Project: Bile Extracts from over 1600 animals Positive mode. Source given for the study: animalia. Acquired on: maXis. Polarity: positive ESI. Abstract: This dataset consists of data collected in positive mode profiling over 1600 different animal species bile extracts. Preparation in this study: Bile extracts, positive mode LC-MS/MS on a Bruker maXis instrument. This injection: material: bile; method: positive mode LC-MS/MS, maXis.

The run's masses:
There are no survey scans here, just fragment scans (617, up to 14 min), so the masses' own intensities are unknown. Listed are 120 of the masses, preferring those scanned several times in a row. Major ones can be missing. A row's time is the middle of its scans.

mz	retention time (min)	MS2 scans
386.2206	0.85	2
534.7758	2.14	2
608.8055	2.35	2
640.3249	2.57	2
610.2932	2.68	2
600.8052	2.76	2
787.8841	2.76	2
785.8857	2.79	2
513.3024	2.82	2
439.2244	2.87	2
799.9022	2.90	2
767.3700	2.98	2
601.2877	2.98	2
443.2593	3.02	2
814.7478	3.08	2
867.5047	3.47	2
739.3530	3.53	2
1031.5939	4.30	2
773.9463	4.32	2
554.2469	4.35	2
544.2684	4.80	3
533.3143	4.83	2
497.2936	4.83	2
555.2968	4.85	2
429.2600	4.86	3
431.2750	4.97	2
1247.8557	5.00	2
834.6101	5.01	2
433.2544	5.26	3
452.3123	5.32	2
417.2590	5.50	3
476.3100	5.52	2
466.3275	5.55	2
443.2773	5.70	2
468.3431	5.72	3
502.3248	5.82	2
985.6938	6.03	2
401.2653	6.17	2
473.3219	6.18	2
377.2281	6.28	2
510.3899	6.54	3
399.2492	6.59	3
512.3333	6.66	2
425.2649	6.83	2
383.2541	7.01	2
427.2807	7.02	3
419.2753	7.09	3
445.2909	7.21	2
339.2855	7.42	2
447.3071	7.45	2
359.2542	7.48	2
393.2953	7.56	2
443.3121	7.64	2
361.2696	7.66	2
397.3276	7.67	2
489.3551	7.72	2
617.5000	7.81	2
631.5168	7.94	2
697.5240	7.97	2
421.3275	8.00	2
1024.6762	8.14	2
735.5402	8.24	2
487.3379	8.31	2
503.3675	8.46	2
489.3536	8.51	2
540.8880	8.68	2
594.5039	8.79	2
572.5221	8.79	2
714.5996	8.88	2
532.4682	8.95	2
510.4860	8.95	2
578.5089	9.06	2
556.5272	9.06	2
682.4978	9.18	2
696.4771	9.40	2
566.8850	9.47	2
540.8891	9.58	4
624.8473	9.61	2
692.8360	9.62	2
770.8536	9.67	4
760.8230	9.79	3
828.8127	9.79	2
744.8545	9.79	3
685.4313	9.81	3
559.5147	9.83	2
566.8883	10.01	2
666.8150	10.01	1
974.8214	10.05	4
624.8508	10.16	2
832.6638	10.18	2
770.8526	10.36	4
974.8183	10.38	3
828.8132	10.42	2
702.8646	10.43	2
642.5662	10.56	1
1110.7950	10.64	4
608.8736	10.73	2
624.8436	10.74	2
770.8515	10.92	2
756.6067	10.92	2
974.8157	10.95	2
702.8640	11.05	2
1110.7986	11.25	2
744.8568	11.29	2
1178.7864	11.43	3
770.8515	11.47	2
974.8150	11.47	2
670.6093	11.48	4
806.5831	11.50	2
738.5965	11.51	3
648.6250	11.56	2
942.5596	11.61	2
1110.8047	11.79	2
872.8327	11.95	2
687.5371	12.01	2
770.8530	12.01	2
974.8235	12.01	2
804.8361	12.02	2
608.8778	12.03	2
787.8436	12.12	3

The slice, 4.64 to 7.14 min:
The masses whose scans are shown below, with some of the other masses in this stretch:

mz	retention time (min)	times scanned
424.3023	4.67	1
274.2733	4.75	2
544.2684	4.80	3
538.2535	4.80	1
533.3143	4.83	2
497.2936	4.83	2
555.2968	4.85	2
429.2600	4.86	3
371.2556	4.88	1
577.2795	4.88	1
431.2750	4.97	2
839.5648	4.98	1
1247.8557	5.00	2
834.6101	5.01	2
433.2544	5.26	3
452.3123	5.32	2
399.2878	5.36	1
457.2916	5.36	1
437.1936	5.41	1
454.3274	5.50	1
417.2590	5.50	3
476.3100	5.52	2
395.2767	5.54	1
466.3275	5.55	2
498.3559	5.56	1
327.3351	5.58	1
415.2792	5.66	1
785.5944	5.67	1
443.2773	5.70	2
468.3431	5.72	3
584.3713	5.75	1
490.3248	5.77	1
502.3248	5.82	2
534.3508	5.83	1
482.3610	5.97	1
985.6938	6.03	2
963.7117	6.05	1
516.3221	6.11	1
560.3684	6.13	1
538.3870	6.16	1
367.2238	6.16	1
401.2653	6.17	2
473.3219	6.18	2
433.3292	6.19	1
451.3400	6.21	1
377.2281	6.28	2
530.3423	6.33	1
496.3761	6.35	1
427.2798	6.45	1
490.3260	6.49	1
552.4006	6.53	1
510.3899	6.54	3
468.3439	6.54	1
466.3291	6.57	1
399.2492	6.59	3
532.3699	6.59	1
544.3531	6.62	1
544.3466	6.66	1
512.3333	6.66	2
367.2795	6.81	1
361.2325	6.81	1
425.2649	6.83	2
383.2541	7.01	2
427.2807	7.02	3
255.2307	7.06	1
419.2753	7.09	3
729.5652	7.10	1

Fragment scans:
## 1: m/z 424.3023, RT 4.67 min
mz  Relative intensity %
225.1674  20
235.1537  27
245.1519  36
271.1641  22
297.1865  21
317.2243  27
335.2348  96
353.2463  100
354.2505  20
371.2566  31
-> [M+NH4]+ of C24H38O5; best candidate, uncertain: 7-Ketodeoxycholic acid, CC(CCC(=O)O)C1CCC2C3C(=O)CC4CC(O)CCC4(C)C3CC(O)C12C. Confidence 0.58. Class: Steroids and steroid derivatives.
Peak assignments:
- m/z 371.2566 C24H35O3+
- m/z 353.2463 C24H33O2+
- m/z 335.2348 C24H31O+
- m/z 235.1537 C11H23O5+
Possible structures for C24H38O5 [M+NH4]+ (probability):
- 7-Ketodeoxycholic acid, CC(CCC(=O)O)C1CCC2C3C(=O)CC4CC(O)CCC4(C)C3CC(O)C12C (0.58)
- none of these (0.42)

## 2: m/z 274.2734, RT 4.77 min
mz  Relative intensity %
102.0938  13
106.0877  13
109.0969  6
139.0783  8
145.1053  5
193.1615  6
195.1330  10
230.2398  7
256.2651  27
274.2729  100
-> Ion formula C16H36NO2+; adduct and structure open.

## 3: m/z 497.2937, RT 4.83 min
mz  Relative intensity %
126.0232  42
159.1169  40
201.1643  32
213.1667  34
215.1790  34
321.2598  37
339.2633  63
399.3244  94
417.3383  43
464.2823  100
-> Ion formula C27H45O6S+; adduct and structure open. Confidence 0.95. Class: Steroids and steroid derivatives.
Peak assignments:
- m/z 417.3383 C27H45O3+
- m/z 399.3244 C27H43O2+
- m/z 321.2598 C21H37S+
- m/z 215.1790 C16H23+
- m/z 213.1667 C13H25S+
- m/z 201.1643 C15H21+
- m/z 159.1169 C12H15+

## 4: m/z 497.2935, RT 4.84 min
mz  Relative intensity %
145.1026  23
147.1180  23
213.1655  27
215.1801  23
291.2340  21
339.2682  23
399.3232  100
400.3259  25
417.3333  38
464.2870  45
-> 5b-Cyprinol sulfate, CC(CCCC(CO)COS(=O)(=O)O)C1CCC2C3C(O)CC4CC(O)CCC4(C)C3CC(O)C12C or a close isomer (C27H48O8S, [M+H-2H2O]+). Confidence 0.95. Class: Steroids and steroid derivatives.
Peak assignments:
- m/z 417.3333 C27H45O3+
- m/z 399.3232 C27H43O2+
- m/z 339.2682 C24H35O+
- m/z 215.1801 C16H23+
- m/z 147.1180 C11H15+
- m/z 145.1026 C11H13+
Possible structures for C27H48O8S [M+H-2H2O]+ (probability):
- 5b-Cyprinol sulfate, CC(CCCC(CO)COS(=O)(=O)O)C1CCC2C3C(O)CC4CC(O)CCC4(C)C3CC(O)C12C (0.28)
- none of these (0.72)

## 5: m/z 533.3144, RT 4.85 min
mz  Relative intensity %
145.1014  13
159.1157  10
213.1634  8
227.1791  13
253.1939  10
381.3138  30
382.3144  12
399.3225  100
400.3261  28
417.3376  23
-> Ion formula C27H49O8S+; adduct and structure open. Much of the strong signal is not assigned to this ion.

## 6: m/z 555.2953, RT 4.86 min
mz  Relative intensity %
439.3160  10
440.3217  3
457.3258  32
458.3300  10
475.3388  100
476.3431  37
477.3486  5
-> Ion C27H48NaO8S+, likely [M+Na]+ of C27H48O8S; structure open. Confidence 0.99. Class: Steroids and steroid derivatives.
Peak assignments:
- m/z 475.3388 C27H48NaO5+
- m/z 457.3258 C27H46NaO4+

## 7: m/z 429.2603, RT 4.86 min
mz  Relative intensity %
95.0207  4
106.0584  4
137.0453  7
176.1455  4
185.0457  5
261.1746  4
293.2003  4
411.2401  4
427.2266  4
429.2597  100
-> Best ion formula, uncertain: C24H38NaO5+. This scan alone may not settle the call.

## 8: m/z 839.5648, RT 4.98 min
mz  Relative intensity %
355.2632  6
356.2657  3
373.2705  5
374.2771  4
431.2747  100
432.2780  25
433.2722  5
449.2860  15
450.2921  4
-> Ion formula C48H80NaO10+; adduct and structure open. Confidence 1.00. Class: Steroids and steroid derivatives.

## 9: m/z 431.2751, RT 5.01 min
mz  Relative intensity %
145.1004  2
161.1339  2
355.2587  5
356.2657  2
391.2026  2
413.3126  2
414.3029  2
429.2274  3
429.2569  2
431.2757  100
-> Best ion formula, uncertain: C24H40NaO5+.

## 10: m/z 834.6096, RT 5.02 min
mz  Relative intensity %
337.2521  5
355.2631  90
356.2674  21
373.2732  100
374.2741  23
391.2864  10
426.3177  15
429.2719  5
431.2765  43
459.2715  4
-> Ion formula C48H84NO10+; adduct and structure open. Confidence 0.97. Class: Steroids and steroid derivatives.
Peak assignments:
- m/z 459.2715 C27H39O6+
- m/z 429.2719 C19H41O10+
- m/z 391.2864 C24H39O4+
- m/z 373.2732 C24H37O3+
- m/z 355.2631 C24H35O2+
- m/z 337.2521 C24H33O+

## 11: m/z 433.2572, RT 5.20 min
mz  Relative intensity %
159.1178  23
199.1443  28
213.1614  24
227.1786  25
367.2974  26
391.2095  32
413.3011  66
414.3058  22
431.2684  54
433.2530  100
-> Neutral losses: C3H6 to 391.2095.

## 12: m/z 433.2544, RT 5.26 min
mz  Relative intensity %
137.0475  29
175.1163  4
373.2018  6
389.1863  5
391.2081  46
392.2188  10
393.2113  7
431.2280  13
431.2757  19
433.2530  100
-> Neutral losses: C3H6 to 391.2081.

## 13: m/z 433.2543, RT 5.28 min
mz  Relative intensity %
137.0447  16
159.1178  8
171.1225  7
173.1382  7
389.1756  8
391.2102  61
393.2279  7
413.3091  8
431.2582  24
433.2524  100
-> Neutral losses: C3H6 to 391.2102.

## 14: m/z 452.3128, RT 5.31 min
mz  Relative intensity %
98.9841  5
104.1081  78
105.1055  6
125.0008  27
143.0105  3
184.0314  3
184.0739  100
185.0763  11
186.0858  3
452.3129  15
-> Ion C22H47NO6P+, likely [M+H]+ of C22H46NO6P; structure open. Confidence 0.89. Class: Glycerophospholipids.
Peak assignments:
- m/z 452.3129 C22H47NO6P+ (precursor)
- m/z 125.0008 C2H6O4P+
- m/z 104.1081 C5H14NO+
- m/z 98.9841 H4O4P+

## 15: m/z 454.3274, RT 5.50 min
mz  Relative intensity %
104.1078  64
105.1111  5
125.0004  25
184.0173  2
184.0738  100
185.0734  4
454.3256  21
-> Probably LPC O-14:0, C22H48NO6P, as [M+H]+. Confidence 0.80.
Peak assignments:
- m/z 454.3256 C22H49NO6P+ (precursor)
- m/z 184.0738 C5H15NO4P+
- m/z 125.0004 C2H6O4P+
- m/z 104.1078 C5H14NO+

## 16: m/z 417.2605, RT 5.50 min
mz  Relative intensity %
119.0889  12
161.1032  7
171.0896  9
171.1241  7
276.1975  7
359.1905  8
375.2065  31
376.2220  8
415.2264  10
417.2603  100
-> Best ion formula, uncertain: C25H37O5+. This scan alone may not settle the call.

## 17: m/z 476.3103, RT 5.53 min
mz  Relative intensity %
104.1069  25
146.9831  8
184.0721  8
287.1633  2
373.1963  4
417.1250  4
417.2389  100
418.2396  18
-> Comes out with scan 15, and the two masses fit one molecule, C22H48NO6P, as [M+H]+ there and [M+Na]+ here. Probably LPC O-14:0, C22H48NO6P, as [M+Na]+. Confidence 0.71.
Peak assignments:
- m/z 417.2389 C19H39NaO6P+
- m/z 104.1069 C5H14NO+

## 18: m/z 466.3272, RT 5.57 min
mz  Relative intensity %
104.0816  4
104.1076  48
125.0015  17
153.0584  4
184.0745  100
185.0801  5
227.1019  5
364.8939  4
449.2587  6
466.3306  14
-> Tentatively the lipid LPC O-15:1 (C23H48NO6P, [M+H]+). Confidence 0.80.
Peak assignments:
- m/z 466.3306 C23H49NO6P+ (precursor)
- m/z 125.0015 C2H6O4P+
- m/z 104.1076 C5H14NO+

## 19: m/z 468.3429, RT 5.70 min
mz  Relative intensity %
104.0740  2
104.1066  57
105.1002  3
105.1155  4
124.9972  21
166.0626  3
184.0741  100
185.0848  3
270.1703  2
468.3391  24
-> Tentatively the lipid LPC O-15:0 (C23H50NO6P, [M+H]+). Confidence 0.59.
Peak assignments:
- m/z 104.1066 C5H14NO+

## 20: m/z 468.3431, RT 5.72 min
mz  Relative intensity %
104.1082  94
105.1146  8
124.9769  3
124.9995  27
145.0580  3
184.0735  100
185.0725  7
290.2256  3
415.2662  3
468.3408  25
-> Probably LPC O-15:0, C23H50NO6P, as [M+H]+. Confidence 0.78.
Peak assignments:
- m/z 468.3408 C23H51NO6P+ (precursor)
- m/z 184.0735 C5H15NO4P+
- m/z 124.9995 C2H6O4P+
- m/z 104.1082 C5H14NO+

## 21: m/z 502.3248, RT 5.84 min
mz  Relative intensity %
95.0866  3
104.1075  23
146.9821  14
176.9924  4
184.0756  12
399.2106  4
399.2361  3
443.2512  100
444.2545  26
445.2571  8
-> Level 3: C24H50NO6P | [M+Na]+ | LPC O-16:1 or isomer. The chain is known only by its carbons and double bonds. Compound class: ether lysophosphatidylcholine.
Peak assignments:
- m/z 443.2512 C21H41NaO6P+
- m/z 146.9821 C2H5NaO4P+
- m/z 104.1075 C5H14NO+
- m/z 95.0866 C7H11+

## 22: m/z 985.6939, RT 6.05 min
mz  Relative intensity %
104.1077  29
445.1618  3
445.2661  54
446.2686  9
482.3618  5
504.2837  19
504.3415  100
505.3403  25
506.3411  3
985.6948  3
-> Best ion formula, uncertain: C48H104N2NaO12P2+. Confidence 0.84. Class: Glycerophospholipids.
Peak assignments:
- m/z 985.6948 C48H104N2NaO12P2+ (precursor)
- m/z 104.1077 C5H14NO+

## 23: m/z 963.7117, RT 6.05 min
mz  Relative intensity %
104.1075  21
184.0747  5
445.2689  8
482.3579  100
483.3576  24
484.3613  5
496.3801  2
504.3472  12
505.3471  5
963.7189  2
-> Probably LPC O-16:0, C24H52NO6P, as [2M+H]+. Another ion of the same compound would help confirm this. Confidence 0.81.
Peak assignments:
- m/z 963.7189 C48H105N2O12P2+ (precursor)
- m/z 104.1075 C5H14NO+

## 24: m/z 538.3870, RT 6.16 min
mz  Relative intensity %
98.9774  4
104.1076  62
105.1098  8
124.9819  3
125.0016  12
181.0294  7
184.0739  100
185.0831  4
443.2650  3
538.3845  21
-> Level 3: LPC 19:0 | C27H56NO7P | [M+H]+.
Peak assignments:
- m/z 538.3845 C27H57NO7P+ (precursor)
- m/z 184.0739 C5H15NO4P+
- m/z 125.0016 C2H6O4P+
- m/z 104.1076 C5H14NO+

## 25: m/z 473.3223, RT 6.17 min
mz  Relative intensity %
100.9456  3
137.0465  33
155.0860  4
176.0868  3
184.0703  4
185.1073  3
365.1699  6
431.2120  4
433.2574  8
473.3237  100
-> Best ion formula, uncertain: C27H46NaO5+. This scan alone may not settle the call.

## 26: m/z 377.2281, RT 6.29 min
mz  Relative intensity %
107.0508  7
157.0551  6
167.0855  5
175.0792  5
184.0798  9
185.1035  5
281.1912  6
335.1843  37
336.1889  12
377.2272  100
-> Best ion formula, uncertain: C20H34NaO5+. This scan alone may not settle the call.

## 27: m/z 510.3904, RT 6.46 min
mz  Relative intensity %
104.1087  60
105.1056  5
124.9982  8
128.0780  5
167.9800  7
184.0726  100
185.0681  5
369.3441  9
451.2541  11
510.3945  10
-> Tentatively the lipid LPC O-18:0 (C26H56NO6P, [M+H]+). Confidence 0.59.
Peak assignments:
- m/z 510.3945 C26H57NO6P+ (precursor)
- m/z 184.0726 C5H15NO4P+
- m/z 124.9982 C2H6O4P+
- m/z 104.1087 C5H14NO+

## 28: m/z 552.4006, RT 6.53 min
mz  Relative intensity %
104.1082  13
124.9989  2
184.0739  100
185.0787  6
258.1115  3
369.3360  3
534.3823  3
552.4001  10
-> LPC 20:0, C28H58NO7P, [M+H]+; lysophosphatidylcholine by its class-specific fragments. Branching and the place of the chain on the backbone are not determined.
Peak assignments:
- m/z 552.4001 C28H59NO7P+ (precursor)
- m/z 184.0739 C5H15NO4P+
- m/z 104.1082 C5H14NO+

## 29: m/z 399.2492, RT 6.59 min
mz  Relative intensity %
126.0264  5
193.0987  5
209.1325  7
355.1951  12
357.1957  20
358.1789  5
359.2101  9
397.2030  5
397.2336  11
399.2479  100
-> Best ion formula, uncertain: C18H40O7P+. This scan alone may not settle the call.

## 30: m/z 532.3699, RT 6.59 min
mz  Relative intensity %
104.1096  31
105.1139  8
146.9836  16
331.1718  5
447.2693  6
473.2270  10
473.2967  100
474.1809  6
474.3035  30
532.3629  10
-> Appears at about the same time as scan 27, and together they fit one molecule, C26H56NO6P, as [M+H]+ there and [M+Na]+ here. That would make the ion C26H56NNaO6P+.
Peak assignments:
- m/z 473.2967 C23H47NaO6P+
Possible structures for C26H56NO6P [M+Na]+ (probability):
- CCCCCCCCCCCCCCCCCOCC(COP(=O)([O-])OCC[N+](C)(C)C)OC (0.07)
- 1-O-Hexadecyl-2-O-ethyl-glycero-3-phosphocholine, CCCCCCCCCCCCCCCCOCC(COP(=O)([O-])OCC[N+](C)(C)C)OCC (0.04)
- none of these (0.89)

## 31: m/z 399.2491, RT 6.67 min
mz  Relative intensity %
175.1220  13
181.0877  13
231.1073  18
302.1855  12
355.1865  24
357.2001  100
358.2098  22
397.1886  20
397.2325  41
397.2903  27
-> Unknown.

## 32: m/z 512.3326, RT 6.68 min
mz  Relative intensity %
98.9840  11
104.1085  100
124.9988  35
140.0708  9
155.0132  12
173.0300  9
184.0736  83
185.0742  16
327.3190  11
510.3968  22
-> Tentatively the lipid LPS O-18:0 (C24H50NO8P, [M+H]+). Confidence 0.59.
Peak assignments:
- m/z 184.0736 C5H15NO4P+
- m/z 140.0708 C7H10NO2+
- m/z 124.9988 C2H6O4P+
- m/z 104.1085 C5H14NO+
- m/z 98.9840 H4O4P+

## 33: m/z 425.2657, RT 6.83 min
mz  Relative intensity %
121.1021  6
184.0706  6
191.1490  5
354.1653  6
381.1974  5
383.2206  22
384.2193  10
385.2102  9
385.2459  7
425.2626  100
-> Ion formula C20H42O7P+; adduct and structure open. This scan alone may not settle the call.

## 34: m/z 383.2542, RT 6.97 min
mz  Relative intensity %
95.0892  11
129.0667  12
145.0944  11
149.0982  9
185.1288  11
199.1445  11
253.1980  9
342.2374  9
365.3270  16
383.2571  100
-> Best ion formula, uncertain: C25H35O3+. This scan alone may not settle the call.

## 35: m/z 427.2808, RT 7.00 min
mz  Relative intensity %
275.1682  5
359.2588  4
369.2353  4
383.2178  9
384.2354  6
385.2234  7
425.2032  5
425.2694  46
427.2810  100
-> Best ion formula, uncertain: C25H40NaO4+. Another ion of the same compound would help confirm this.

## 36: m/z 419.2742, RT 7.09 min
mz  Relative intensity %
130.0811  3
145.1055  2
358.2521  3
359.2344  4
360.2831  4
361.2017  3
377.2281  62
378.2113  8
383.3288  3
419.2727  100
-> Ion C23H40NaO5+, likely [M+Na]+ of C23H40O5; structure open. This scan alone may not settle the call. Confidence 0.71.
Peak assignments:
- m/z 419.2727 C23H40NaO5+ (precursor)
- m/z 377.2281 C20H34NaO5+
- m/z 361.2017 C19H30NaO5+

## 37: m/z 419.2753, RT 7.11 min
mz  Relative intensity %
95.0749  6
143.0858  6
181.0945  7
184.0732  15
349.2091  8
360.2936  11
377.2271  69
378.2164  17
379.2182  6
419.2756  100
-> Ion C23H40NaO5+, likely [M+Na]+ of C23H40O5; structure open. This scan alone may not settle the call. Confidence 0.74.
Peak assignments:
- m/z 419.2756 C23H40NaO5+ (precursor)
- m/z 377.2271 C20H34NaO5+
- m/z 143.0858 C11H11+

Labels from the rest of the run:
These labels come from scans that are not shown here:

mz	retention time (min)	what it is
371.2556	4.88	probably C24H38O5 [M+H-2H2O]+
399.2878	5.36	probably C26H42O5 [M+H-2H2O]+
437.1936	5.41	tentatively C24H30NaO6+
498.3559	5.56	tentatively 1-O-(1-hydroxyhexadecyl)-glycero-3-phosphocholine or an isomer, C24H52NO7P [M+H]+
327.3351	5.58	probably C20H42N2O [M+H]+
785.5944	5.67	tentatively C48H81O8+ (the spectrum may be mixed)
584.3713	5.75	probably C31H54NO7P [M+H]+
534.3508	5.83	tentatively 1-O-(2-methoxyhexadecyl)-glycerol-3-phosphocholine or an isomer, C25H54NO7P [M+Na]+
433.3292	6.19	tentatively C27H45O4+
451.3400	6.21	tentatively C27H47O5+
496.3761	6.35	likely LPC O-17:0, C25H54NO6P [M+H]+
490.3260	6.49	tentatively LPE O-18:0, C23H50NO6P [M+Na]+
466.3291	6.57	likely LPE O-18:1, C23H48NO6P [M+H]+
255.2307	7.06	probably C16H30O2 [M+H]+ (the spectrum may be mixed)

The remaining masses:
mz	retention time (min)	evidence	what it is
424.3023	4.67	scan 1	tentatively 7-Ketodeoxycholic acid, C24H38O5 [M+NH4]+
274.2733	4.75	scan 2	probably C16H36NO2+
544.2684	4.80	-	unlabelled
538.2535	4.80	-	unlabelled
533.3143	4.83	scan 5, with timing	probably [M+H]+ of the molecule that gives 555.2968 (C27H48O8S)
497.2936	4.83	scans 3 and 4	5b-Cyprinol sulfate or an isomer, C27H48O8S [M+H-2H2O]+
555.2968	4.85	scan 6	probably C27H48O8S [M+Na]+
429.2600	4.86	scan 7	tentatively C24H38NaO5+
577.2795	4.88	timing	probably [M+2Na-H]+ of the molecule that gives 555.2968 (C27H48O8S)
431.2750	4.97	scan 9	tentatively C24H40NaO5+
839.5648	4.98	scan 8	C48H80NaO10+
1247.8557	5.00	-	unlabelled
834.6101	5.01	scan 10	C48H84NO10+
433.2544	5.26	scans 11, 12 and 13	unlabelled
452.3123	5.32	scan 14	probably C22H46NO6P [M+H]+
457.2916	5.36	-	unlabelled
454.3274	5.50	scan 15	likely LPC O-14:0, C22H48NO6P [M+H]+
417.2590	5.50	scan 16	tentatively C25H37O5+
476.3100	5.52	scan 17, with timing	probably [M+Na]+ of the molecule that gives 454.3274 (likely LPC O-14:0)
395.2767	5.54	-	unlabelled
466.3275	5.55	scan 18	tentatively LPC O-15:1, C23H48NO6P [M+H]+
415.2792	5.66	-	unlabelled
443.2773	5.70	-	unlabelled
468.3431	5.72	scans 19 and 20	likely LPC O-15:0, C23H50NO6P [M+H]+
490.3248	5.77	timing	probably [M+Na]+ of the molecule that gives 468.3431 (likely LPC O-15:0)
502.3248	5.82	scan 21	tentatively LPC O-16:1 or an isomer, C24H50NO6P [M+Na]+
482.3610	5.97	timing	probably [M+H]+ of the molecule that gives 963.7117 (likely LPC O-16:0)
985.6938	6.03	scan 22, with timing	probably [2M+Na]+ of the molecule that gives 963.7117 (likely LPC O-16:0)
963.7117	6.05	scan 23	likely LPC O-16:0, C24H52NO6P [2M+H]+
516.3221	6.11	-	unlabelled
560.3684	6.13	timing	probably [M+Na]+ of the molecule that gives 538.3870 (LPC 19:0)
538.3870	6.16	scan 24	LPC 19:0, C27H56NO7P [M+H]+
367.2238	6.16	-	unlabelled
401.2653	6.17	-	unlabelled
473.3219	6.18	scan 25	tentatively C27H46NaO5+
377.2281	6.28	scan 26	tentatively C20H34NaO5+
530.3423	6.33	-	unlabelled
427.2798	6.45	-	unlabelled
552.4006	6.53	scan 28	LPC 20:0, C28H58NO7P [M+H]+
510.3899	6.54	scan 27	tentatively LPC O-18:0, C26H56NO6P [M+H]+
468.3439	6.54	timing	probably [M+H]+ of the molecule that gives 490.3260 (tentatively LPE O-18:0)
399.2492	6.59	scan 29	tentatively C18H40O7P+
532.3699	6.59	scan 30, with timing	probably [M+Na]+ of the molecule that gives 510.3899 (tentatively LPC O-18:0)
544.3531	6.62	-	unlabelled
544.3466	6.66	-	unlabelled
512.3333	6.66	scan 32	tentatively LPS O-18:0, C24H50NO8P [M+H]+
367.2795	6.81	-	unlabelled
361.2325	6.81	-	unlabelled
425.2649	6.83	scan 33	probably C20H42O7P+
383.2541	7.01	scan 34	tentatively C25H35O3+
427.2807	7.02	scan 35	tentatively C25H40NaO4+
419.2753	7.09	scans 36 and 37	probably C23H40O5 [M+Na]+
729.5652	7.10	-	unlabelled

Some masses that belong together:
- At 4.85 min, 3 masses probably come from one molecule, C27H48O8S: 555.2968 [M+Na]+, 533.3143 [M+H]+ and 577.2795 [M+2Na-H]+.
- At 5.50 min, 2 masses probably come from one molecule, likely LPC O-14:0 (C22H48NO6P): 454.3274 [M+H]+ and 476.3100 [M+Na]+.
- At 5.72 min, 2 masses probably come from one molecule, likely LPC O-15:0 (C23H50NO6P): 468.3431 [M+H]+ and 490.3248 [M+Na]+.
- At 6.05 min, 3 masses probably come from one molecule, likely LPC O-16:0 (C24H52NO6P): 963.7117 [2M+H]+, 482.3610 [M+H]+ and 985.6938 [2M+Na]+.
- At 6.16 min, 2 masses probably come from one molecule, LPC 19:0 (C27H56NO7P): 538.3870 [M+H]+ and 560.3684 [M+Na]+.
- At 6.49 min, 2 masses probably come from one molecule, tentatively LPE O-18:0 (C23H50NO6P): 490.3260 [M+Na]+ and 468.3439 [M+H]+.
- At 6.54 min, 2 masses probably come from one molecule, tentatively LPC O-18:0 (C26H56NO6P): 510.3899 [M+H]+ and 532.3699 [M+Na]+.